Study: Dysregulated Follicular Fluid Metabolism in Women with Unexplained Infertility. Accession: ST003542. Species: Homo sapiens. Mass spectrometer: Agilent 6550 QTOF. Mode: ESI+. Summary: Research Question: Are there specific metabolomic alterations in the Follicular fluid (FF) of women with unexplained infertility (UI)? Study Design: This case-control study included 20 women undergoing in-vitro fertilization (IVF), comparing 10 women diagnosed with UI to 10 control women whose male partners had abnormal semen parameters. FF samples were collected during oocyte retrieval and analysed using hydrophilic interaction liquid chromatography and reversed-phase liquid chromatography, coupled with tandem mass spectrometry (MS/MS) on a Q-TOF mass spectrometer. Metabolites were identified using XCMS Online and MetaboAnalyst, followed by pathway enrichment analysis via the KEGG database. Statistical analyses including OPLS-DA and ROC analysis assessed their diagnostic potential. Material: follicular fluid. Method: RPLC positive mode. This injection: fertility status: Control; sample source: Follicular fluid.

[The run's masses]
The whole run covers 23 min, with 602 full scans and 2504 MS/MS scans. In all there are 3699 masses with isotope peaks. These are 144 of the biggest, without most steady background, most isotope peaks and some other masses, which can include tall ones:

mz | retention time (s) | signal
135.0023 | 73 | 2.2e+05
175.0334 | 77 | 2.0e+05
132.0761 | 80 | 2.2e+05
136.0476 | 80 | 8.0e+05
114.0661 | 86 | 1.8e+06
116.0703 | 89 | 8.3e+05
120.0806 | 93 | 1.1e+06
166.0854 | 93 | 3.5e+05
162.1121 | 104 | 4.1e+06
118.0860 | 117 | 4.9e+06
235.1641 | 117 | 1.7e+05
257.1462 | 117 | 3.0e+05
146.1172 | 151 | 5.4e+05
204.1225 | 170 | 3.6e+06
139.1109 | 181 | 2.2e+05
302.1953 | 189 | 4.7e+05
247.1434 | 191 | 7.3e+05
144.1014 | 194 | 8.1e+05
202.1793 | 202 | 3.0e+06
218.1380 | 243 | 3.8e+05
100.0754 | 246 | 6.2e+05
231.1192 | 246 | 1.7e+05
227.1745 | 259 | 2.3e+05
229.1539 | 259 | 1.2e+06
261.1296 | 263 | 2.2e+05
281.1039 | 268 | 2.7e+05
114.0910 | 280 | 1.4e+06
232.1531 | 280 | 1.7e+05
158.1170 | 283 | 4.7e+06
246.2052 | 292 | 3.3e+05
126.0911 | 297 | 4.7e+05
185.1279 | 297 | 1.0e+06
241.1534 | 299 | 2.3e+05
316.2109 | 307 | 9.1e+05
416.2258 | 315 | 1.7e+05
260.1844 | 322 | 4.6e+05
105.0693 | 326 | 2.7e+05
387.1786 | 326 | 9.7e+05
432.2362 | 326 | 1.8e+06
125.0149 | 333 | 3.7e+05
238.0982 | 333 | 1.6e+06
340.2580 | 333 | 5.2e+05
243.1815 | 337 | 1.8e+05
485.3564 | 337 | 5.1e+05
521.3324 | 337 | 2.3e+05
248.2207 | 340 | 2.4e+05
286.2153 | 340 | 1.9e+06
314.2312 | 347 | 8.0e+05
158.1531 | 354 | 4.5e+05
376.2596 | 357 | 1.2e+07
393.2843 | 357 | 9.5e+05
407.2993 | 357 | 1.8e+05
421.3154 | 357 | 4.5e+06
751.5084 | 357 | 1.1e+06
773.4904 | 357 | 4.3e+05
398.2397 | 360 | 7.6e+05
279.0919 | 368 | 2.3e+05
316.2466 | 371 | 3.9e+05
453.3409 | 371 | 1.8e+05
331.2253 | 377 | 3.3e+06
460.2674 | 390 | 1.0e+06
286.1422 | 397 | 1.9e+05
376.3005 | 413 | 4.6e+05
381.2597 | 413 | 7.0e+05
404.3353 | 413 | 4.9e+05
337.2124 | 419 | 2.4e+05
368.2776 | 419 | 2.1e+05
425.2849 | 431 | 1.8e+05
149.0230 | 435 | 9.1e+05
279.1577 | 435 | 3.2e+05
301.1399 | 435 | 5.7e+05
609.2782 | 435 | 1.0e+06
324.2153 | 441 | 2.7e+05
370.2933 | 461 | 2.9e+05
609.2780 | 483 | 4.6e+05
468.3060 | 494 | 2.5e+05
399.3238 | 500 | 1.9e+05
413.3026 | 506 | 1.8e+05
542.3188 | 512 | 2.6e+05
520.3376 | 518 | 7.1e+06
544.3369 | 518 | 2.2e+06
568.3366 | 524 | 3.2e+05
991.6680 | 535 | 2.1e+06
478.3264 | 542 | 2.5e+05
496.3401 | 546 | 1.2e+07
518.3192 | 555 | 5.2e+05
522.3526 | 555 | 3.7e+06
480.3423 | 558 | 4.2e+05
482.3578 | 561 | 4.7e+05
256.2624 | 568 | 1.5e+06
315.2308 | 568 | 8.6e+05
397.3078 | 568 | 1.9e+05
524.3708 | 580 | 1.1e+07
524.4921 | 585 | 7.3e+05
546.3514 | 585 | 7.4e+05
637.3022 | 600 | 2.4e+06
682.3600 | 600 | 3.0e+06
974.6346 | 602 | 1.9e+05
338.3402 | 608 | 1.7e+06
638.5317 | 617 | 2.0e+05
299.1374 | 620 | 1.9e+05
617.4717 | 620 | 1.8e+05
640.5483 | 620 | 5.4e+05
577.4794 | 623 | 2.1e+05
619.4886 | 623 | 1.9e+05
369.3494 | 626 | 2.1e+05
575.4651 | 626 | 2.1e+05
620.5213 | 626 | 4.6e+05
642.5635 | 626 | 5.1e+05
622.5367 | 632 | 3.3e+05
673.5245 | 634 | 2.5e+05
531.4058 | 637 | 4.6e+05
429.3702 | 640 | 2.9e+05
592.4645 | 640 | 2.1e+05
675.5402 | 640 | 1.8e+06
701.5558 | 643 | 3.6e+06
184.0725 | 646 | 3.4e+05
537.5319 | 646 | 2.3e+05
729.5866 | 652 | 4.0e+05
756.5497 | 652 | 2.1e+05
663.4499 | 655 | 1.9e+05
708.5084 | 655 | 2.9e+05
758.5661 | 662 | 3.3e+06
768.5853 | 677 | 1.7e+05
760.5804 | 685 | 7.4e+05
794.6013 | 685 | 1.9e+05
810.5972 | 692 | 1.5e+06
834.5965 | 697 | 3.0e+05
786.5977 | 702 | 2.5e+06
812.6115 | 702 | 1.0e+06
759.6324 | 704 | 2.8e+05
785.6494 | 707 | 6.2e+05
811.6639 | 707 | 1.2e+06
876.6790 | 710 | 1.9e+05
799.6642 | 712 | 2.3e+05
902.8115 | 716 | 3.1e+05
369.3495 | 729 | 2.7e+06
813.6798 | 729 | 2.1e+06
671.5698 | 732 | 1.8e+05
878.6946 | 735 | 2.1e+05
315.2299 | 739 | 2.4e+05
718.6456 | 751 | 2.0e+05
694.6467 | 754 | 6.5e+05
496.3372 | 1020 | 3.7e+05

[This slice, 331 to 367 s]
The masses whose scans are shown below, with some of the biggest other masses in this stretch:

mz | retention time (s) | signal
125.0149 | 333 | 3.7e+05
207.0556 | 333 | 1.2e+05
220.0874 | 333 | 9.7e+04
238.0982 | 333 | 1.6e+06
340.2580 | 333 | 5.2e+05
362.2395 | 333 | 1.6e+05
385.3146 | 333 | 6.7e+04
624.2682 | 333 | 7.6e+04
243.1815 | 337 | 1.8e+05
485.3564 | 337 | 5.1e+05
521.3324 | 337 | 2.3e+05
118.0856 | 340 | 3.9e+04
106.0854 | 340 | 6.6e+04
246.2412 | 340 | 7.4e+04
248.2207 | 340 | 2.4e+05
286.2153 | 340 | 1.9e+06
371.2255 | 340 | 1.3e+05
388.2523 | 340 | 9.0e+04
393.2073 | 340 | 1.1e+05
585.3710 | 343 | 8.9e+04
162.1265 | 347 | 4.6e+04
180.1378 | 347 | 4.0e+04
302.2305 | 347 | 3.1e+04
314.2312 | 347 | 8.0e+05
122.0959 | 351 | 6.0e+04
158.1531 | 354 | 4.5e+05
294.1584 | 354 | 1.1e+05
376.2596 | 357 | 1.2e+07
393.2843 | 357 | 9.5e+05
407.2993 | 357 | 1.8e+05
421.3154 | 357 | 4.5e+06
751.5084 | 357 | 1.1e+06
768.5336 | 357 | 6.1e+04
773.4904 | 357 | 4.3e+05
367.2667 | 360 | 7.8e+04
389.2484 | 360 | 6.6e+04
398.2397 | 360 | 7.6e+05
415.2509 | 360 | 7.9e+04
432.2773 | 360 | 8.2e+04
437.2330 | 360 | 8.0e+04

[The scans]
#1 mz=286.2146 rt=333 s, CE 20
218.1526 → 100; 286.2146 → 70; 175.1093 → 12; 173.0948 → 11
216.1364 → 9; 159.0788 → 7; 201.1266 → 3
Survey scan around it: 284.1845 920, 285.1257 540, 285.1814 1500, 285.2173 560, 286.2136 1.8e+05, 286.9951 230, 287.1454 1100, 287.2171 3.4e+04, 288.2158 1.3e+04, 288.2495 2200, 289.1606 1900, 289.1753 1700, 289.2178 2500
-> [M+H]+ of C19H27NO; probably Pentazocine, CC(C)=CCN1CCC2(C)c3cc(O)ccc3CC1C2C or a near isomer. Confidence 0.79. Class: Morphinans.
Ranked candidates for C19H27NO [M+H]+: Pentazocine, CC(C)=CCN1CCC2(C)c3cc(O)ccc3CC1C2C: 49% | CC(C)=CCN1CCC2(C)c3cc(O)ccc3CCC2C1: 11% | C=CC(C)(C)N1CCC2(C)CC(Cc3ccc(O)cc32)C1: 6% | CC(C)=CCN1CCC2(C)Cc3cc(O)ccc3C1C2C: 5% | CC(C)=CCN1CCC2(C)CC(Cc3ccc(O)cc32)C1: 3% | none of these: 26%
Annotated peaks: m/z 159.0788 C11H11O+ | m/z 173.0948 C12H13O+ | m/z 216.1364 C14H18NO+ loss of C5H10 | m/z 218.1526 C14H20NO+ loss of C5H8 | m/z 286.2146 C19H28NO+ (precursor)

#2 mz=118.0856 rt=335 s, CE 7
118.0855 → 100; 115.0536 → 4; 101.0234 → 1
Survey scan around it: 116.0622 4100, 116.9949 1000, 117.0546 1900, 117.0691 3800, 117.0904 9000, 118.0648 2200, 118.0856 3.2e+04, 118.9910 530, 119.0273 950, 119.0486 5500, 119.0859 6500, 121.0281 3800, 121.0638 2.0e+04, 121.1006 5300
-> Tentative composition C5H12NO2+.

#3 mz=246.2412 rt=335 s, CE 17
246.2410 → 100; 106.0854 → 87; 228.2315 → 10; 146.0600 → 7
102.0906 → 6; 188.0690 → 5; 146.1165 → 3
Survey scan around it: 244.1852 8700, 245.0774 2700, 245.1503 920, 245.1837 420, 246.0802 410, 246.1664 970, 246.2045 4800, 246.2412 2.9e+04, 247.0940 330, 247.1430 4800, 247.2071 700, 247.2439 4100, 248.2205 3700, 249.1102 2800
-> Ion formula C14H32NO2+; adduct and structure open. This scan alone may not settle the call. Confidence 0.95.
Ranked candidates for C14H28O2 [M+NH4]+: Myristic acid, CCCCCCCCCCCCCC(=O)O: 23% | none of these: 77%
Annotated peaks: m/z 102.0906 C5H12NO+ | m/z 106.0854 C4H12NO2+ | m/z 228.2315 C14H30NO+ loss of H2O | m/z 246.2410 C14H32NO2+ (precursor)

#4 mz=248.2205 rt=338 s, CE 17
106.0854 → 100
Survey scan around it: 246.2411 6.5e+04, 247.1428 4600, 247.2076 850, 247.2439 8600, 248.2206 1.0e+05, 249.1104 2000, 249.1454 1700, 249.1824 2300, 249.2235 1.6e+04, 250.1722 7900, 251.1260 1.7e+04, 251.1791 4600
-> Tentative composition C13H30NO3+. Confidence 0.53.
Annotated peaks: m/z 106.0854 C4H12NO2+

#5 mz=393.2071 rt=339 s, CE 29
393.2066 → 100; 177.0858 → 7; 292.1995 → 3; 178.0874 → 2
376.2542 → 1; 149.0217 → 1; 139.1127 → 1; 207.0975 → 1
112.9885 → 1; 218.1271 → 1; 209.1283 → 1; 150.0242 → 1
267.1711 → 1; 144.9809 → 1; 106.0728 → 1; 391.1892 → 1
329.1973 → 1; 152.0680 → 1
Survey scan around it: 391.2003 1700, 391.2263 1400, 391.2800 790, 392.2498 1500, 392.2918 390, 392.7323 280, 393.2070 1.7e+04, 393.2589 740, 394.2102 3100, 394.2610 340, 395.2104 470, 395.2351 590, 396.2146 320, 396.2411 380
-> Tentative composition C16H34NaO9+. This ion alone may not settle the call.

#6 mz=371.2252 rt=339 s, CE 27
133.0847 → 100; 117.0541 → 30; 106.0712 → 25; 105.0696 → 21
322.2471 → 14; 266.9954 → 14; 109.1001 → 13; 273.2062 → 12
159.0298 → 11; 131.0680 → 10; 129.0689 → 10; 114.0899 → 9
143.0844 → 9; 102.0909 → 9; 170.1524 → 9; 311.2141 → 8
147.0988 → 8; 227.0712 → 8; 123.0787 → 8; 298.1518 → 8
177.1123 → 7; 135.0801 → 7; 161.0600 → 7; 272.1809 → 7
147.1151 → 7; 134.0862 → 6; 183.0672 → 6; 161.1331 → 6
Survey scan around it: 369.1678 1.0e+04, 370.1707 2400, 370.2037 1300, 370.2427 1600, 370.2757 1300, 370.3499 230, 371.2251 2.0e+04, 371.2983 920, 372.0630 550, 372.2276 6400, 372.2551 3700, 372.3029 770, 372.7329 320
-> Elutes with scan 5, and the two masses fit one molecule, C16H34O9, as [M+Na]+ there and [M+H]+ here. The ion is then C16H35O9+.
Annotated peaks: m/z 105.0696 C8H9+ | m/z 109.1001 C8H13+ | m/z 117.0541 C5H9O3+ | m/z 123.0787 C8H11O+ | m/z 129.0689 C10H9+ | m/z 133.0847 C6H13O3+ | m/z 135.0801 C9H11O+ | m/z 143.0844 C11H11+ | m/z 147.1151 C11H15+

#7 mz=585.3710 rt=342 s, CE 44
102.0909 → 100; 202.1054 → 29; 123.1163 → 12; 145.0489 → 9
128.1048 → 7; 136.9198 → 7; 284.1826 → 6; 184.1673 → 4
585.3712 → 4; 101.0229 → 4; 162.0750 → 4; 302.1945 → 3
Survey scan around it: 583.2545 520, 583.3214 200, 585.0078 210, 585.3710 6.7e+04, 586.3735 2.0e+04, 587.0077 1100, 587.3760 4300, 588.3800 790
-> Tentative composition C30H53N2O9+. Confidence 0.69.
Ranked candidates for C30H52N2O9 [M+H]+: CC1(C)CC(OC(=O)CCC(=O)OC2CC(C)(C)N(CCOC(=O)CCC(=O)O)C(C)(C)C2)CC(C)(C)N1CCO (in silico): 10% | none of these: 90%
Annotated peaks: m/z 102.0909 C5H12NO+ | m/z 123.1163 C9H15+ | m/z 145.0489 C6H9O4+ | m/z 202.1054 C9H16NO4+ | m/z 284.1826 C15H26NO4+ | m/z 585.3712 C30H53N2O9+ (precursor)

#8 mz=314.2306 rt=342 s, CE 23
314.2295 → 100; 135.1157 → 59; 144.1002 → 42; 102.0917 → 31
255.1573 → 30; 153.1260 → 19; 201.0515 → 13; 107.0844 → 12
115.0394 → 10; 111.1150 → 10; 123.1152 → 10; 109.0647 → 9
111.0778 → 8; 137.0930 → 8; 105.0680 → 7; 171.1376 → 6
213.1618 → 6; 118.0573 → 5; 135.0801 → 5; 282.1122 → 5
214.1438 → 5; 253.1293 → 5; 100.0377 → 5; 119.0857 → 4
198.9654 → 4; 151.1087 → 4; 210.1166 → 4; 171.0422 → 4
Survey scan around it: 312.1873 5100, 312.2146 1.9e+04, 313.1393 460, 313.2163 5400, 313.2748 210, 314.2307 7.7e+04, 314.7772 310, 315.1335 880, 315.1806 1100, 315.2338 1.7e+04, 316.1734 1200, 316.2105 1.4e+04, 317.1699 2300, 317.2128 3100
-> Ion formula C17H32NO4+; adduct and structure open. Confidence 0.91.
Annotated peaks: m/z 100.0377 C4H6NO2+ | m/z 107.0844 C8H11+ | m/z 109.0647 C7H9O+ | m/z 119.0857 C9H11+ | m/z 123.1152 C9H15+ | m/z 135.0801 C9H11O+ | m/z 135.1157 C10H15+ | m/z 144.1002 C7H14NO2+ | m/z 153.1260 C10H17O+ | m/z 171.1376 C10H19O2+ | m/z 213.1618 C16H21+ | m/z 255.1573 C14H23O4+ loss of C3H9N | m/z 314.2295 C17H32NO4+ (precursor)

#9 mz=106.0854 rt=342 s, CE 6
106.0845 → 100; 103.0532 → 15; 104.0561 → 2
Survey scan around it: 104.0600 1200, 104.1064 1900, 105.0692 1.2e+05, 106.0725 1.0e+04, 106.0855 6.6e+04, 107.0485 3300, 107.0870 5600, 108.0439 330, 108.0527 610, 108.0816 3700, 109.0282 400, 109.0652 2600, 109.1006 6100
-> Elutes with scan 3, which has this ion among its fragments, so it may be a piece broken off in the ion source. From this scan alone: Ion formula C4H12NO2+; adduct and structure open. Possibly formed in the source.

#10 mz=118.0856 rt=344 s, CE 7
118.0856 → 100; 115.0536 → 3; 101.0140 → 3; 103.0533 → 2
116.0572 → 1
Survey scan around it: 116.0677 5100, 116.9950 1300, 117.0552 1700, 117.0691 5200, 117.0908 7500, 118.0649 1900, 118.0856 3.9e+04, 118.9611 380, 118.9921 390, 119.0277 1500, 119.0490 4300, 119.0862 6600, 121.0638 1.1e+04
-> Tentative composition C5H12NO2+.

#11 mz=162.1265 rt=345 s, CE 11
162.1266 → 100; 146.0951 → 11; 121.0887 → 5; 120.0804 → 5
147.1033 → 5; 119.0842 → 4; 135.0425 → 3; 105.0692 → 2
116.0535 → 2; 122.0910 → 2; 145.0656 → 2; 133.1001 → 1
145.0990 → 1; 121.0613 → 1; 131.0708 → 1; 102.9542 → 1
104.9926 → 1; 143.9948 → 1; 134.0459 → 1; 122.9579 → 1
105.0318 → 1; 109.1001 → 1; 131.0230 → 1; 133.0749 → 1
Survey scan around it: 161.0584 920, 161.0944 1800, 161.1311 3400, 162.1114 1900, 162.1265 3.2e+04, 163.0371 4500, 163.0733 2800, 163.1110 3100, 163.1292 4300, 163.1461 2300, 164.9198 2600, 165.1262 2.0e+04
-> Tentative composition C11H16N+. Confidence 0.88.
Ranked candidates for C11H15N [M+H]+: 2,5-dimethyl-5,6,7,8-tetrahydroquinoline, Cc1ccc2c(n1)CCCC2C: 14% | N,N-dimethyl-4-prop-2-enylaniline, C=CCc1ccc(N(C)C)cc1: 7% | C=C(C)C=C1CCC=NC1=CC: 4% | none of these: 75%
Annotated peaks: m/z 105.0692 C8H9+ loss of C3H7N | m/z 109.1001 C8H13+ loss of C3H3N | m/z 119.0842 C9H11+ loss of C2H5N | m/z 120.0804 C8H10N+ loss of C3H6 | m/z 121.0887 C8H11N+• | m/z 133.1001 C10H13+ loss of CH3N | m/z 146.0951 C10H12N+ loss of CH4 | m/z 147.1033 C10H13N+• | m/z 162.1266 C11H16N+ (precursor)

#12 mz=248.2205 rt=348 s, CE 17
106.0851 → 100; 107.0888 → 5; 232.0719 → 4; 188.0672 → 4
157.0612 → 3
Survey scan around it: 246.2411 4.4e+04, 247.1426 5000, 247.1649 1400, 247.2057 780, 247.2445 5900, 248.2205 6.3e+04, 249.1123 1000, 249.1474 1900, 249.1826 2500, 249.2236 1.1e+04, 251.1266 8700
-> By mass alone: 106.0851 C4H12NO2+. Ranked ion formulas (unconfirmed): C13H30NO3+, score 0.14.

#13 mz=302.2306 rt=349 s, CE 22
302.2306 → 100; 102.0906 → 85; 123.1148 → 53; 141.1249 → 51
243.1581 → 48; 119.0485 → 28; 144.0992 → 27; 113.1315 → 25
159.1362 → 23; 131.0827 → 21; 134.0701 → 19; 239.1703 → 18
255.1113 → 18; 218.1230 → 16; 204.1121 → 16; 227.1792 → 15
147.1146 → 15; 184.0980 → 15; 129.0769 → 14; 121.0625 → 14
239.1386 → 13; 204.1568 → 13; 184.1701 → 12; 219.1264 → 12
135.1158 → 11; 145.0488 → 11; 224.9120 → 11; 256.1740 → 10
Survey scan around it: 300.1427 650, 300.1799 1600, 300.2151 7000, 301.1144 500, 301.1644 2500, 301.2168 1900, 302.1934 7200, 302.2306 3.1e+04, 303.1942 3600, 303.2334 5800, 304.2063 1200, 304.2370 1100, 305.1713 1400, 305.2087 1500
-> Tentative composition C16H32NO4+. This scan alone may not settle the call.

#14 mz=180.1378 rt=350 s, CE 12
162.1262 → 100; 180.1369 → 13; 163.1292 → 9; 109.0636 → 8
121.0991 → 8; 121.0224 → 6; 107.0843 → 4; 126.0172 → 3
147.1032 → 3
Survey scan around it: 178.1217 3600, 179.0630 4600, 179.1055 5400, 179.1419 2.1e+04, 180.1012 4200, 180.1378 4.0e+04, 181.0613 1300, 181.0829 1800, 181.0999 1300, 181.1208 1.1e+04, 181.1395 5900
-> Ion formula C11H18NO+; adduct and structure open. Confidence 0.99.
Annotated peaks: m/z 109.0636 C7H9O+ loss of C4H9N | m/z 162.1262 C11H16N+ loss of H2O | m/z 180.1369 C11H18NO+ (precursor)

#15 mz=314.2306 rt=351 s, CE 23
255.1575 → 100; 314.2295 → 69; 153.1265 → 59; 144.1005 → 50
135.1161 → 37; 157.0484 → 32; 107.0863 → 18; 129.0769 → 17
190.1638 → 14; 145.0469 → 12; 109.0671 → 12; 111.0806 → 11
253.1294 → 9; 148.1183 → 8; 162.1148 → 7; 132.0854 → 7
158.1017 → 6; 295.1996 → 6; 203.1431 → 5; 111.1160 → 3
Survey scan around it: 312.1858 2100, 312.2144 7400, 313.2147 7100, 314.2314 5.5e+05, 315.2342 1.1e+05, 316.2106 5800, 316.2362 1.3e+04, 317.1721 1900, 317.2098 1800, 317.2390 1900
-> Tentative composition C17H32NO4+. Confidence 0.82. Class: Fatty Acyls.
Annotated peaks: m/z 111.0806 C7H11O+ | m/z 135.1161 C10H15+ | m/z 144.1005 C7H14NO2+ | m/z 153.1265 C10H17O+ | m/z 157.0484 C7H9O4+ | m/z 255.1575 C14H23O4+ loss of C3H9N | m/z 314.2295 C17H32NO4+ (precursor)

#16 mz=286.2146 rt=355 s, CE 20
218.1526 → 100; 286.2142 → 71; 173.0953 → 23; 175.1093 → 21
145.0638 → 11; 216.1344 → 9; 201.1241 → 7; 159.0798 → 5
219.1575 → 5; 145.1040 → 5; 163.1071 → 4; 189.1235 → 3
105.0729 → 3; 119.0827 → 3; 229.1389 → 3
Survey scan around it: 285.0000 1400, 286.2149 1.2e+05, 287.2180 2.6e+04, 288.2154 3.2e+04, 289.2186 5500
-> Tentative composition C19H28NO+. This scan alone may not settle the call. Confidence 0.85.
Ranked candidates for C19H27NO [M+H]+: Pentazocine, CC(C)=CCN1CCC2(C)c3cc(O)ccc3CC1C2C: 24% | CC(C)=CCN1C2CCCC(c3cccc(O)c3)(C2)C1C: 11% | CC(C)=CCN1CCC2(C)c3cc(O)ccc3CCC2C1: 4% | none of these: 61%
Annotated peaks: m/z 145.0638 C10H9O+ | m/z 159.0798 C11H11O+ | m/z 173.0953 C12H13O+ | m/z 218.1526 C14H20NO+ loss of C5H8 | m/z 286.2142 C19H28NO+ (precursor)

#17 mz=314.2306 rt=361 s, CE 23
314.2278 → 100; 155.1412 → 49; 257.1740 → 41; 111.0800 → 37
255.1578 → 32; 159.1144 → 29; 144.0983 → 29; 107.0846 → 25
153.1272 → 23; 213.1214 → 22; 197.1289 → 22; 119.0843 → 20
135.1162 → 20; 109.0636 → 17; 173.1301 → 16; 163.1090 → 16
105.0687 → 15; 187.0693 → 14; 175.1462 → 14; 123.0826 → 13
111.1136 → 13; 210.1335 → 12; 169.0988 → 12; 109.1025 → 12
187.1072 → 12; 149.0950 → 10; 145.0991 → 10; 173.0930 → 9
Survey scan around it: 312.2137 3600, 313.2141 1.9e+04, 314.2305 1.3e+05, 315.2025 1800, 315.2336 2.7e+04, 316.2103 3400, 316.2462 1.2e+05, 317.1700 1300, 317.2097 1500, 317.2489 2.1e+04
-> Mass differences fit C3H9N to 255.1578. By mass alone: 153.1272 C10H17O+, 135.1162 C10H15+, 111.0800 C7H11O+, 107.0846 C8H11+, 105.0687 C8H9+.

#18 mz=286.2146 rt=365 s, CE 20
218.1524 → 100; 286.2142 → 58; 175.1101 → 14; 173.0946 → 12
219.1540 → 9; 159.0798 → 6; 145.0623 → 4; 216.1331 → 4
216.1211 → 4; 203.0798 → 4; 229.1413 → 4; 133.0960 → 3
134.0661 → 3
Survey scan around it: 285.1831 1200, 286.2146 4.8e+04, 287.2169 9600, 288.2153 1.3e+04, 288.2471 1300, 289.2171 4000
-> Tentative composition C19H28NO+. This scan alone may not settle the call. Confidence 0.85.
Ranked candidates for C19H27NO [M+H]+: Pentazocine, CC(C)=CCN1CCC2(C)c3cc(O)ccc3CC1C2C: 24% | CC(C)=CCN1C2CCCC(c3cccc(O)c3)(C2)C1C: 11% | CC(C)=CCN1CCC2(C)c3cc(O)ccc3CCC2C1: 4% | none of these: 61%
Annotated peaks: m/z 159.0798 C11H11O+ | m/z 173.0946 C12H13O+ | m/z 175.1101 C12H15O+ | m/z 218.1524 C14H20NO+ loss of C5H8 | m/z 286.2142 C19H28NO+ (precursor)

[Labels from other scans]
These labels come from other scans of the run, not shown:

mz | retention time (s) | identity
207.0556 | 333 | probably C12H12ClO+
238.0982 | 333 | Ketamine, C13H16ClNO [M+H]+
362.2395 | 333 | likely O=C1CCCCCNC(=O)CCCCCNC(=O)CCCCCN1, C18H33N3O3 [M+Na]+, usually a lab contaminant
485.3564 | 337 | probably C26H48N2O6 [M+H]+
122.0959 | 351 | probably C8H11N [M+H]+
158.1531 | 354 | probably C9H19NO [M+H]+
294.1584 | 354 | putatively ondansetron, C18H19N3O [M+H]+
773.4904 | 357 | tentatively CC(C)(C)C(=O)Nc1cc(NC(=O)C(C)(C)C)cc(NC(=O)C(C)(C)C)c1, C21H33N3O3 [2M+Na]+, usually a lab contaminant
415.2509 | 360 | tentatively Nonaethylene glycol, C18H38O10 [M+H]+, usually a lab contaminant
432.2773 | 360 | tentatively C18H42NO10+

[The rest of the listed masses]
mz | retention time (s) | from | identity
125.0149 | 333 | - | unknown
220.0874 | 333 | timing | probably [M+H-H2O]+ of the molecule that gives 238.0982 (Ketamine)
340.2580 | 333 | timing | probably [M+H]+ of the molecule that gives 362.2395 (likely O=C1CCCCCNC(=O)CCCCCNC(=O)CCCCCN1), usually a lab contaminant
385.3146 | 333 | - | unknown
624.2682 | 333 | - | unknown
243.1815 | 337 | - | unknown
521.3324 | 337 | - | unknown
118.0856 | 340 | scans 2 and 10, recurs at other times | tentatively C5H12NO2+ (perhaps background, or a peak's tail)
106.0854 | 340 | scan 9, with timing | C4H12NO2+, probably an in-source fragment of the molecule that gives 248.2207 (tentatively C13H30NO3+)
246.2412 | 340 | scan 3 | probably C14H32NO2+
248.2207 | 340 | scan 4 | tentatively C13H30NO3+
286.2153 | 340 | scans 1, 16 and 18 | likely Pentazocine or an isomer, C19H27NO [M+H]+
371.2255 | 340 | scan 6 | tentatively C16H35O9+, which with 393.2073 and 388.2523 fits [M+H]+ of C16H34O9, in a PEG-type series, so probably a contaminant
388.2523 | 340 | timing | probably [M+NH4]+ of the molecule that gives 371.2255 (tentatively C16H34O9), in a PEG-type series, so probably a contaminant
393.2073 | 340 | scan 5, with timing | probably [M+Na]+ of the molecule that gives 371.2255 (tentatively C16H34O9), in a PEG-type series, so probably a contaminant
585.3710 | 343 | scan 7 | tentatively C30H53N2O9+
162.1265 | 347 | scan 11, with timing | C11H16N+, probably an in-source fragment of the molecule that gives 180.1378 (C11H18NO+)
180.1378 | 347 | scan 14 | C11H18NO+
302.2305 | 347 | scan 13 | tentatively C16H32NO4+
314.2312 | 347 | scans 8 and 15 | C17H32NO4+
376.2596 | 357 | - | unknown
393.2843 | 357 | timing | probably [M+NH4]+ of the molecule that gives 773.4904 (C21H33N3O3), usually a lab contaminant
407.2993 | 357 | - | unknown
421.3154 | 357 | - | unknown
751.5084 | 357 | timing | probably [2M+H]+ of the molecule that gives 773.4904 (C21H33N3O3), usually a lab contaminant
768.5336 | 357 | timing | probably [2M+NH4]+ of the molecule that gives 773.4904 (C21H33N3O3), usually a lab contaminant
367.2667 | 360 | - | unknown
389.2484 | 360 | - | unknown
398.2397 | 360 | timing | probably [M+Na]+ of the molecule that gives 773.4904 (C21H33N3O3), usually a lab contaminant
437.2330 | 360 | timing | probably [M+Na]+ of the molecule that gives 415.2509 (tentatively Nonaethylene glycol), usually a lab contaminant

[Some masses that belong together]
- At 333 s, 2 masses probably come from one molecule, Ketamine (C13H16ClNO): 238.0982 [M+H]+ and 220.0874 [M+H-H2O]+.
- At 333 s, 2 masses probably come from one molecule, likely O=C1CCCCCNC(=O)CCCCCNC(=O)CCCCCN1 (C18H33N3O3), usually a lab contaminant: 362.2395 [M+Na]+ and 340.2580 [M+H]+.
- At 340 s, 3 masses probably come from one molecule, C16H34O9, in a PEG-type series, so probably a contaminant: 371.2255 [M+H]+, 393.2073 [M+Na]+ and 388.2523 [M+NH4]+.
- At 357 s, 5 masses probably come from one molecule, tentatively CC(C)(C)C(=O)Nc1cc(NC(=O)C(C)(C)C)cc(NC(=O)C(C)(C)C)c1 (C21H33N3O3), usually a lab contaminant: 773.4904 [2M+Na]+, 398.2397 [M+Na]+, 393.2843 [M+NH4]+, 751.5084 [2M+H]+ and 768.5336 [2M+NH4]+.
- At 360 s, 2 masses probably come from one molecule, tentatively Nonaethylene glycol (C18H38O10), usually a lab contaminant: 415.2509 [M+H]+ and 437.2330 [M+Na]+.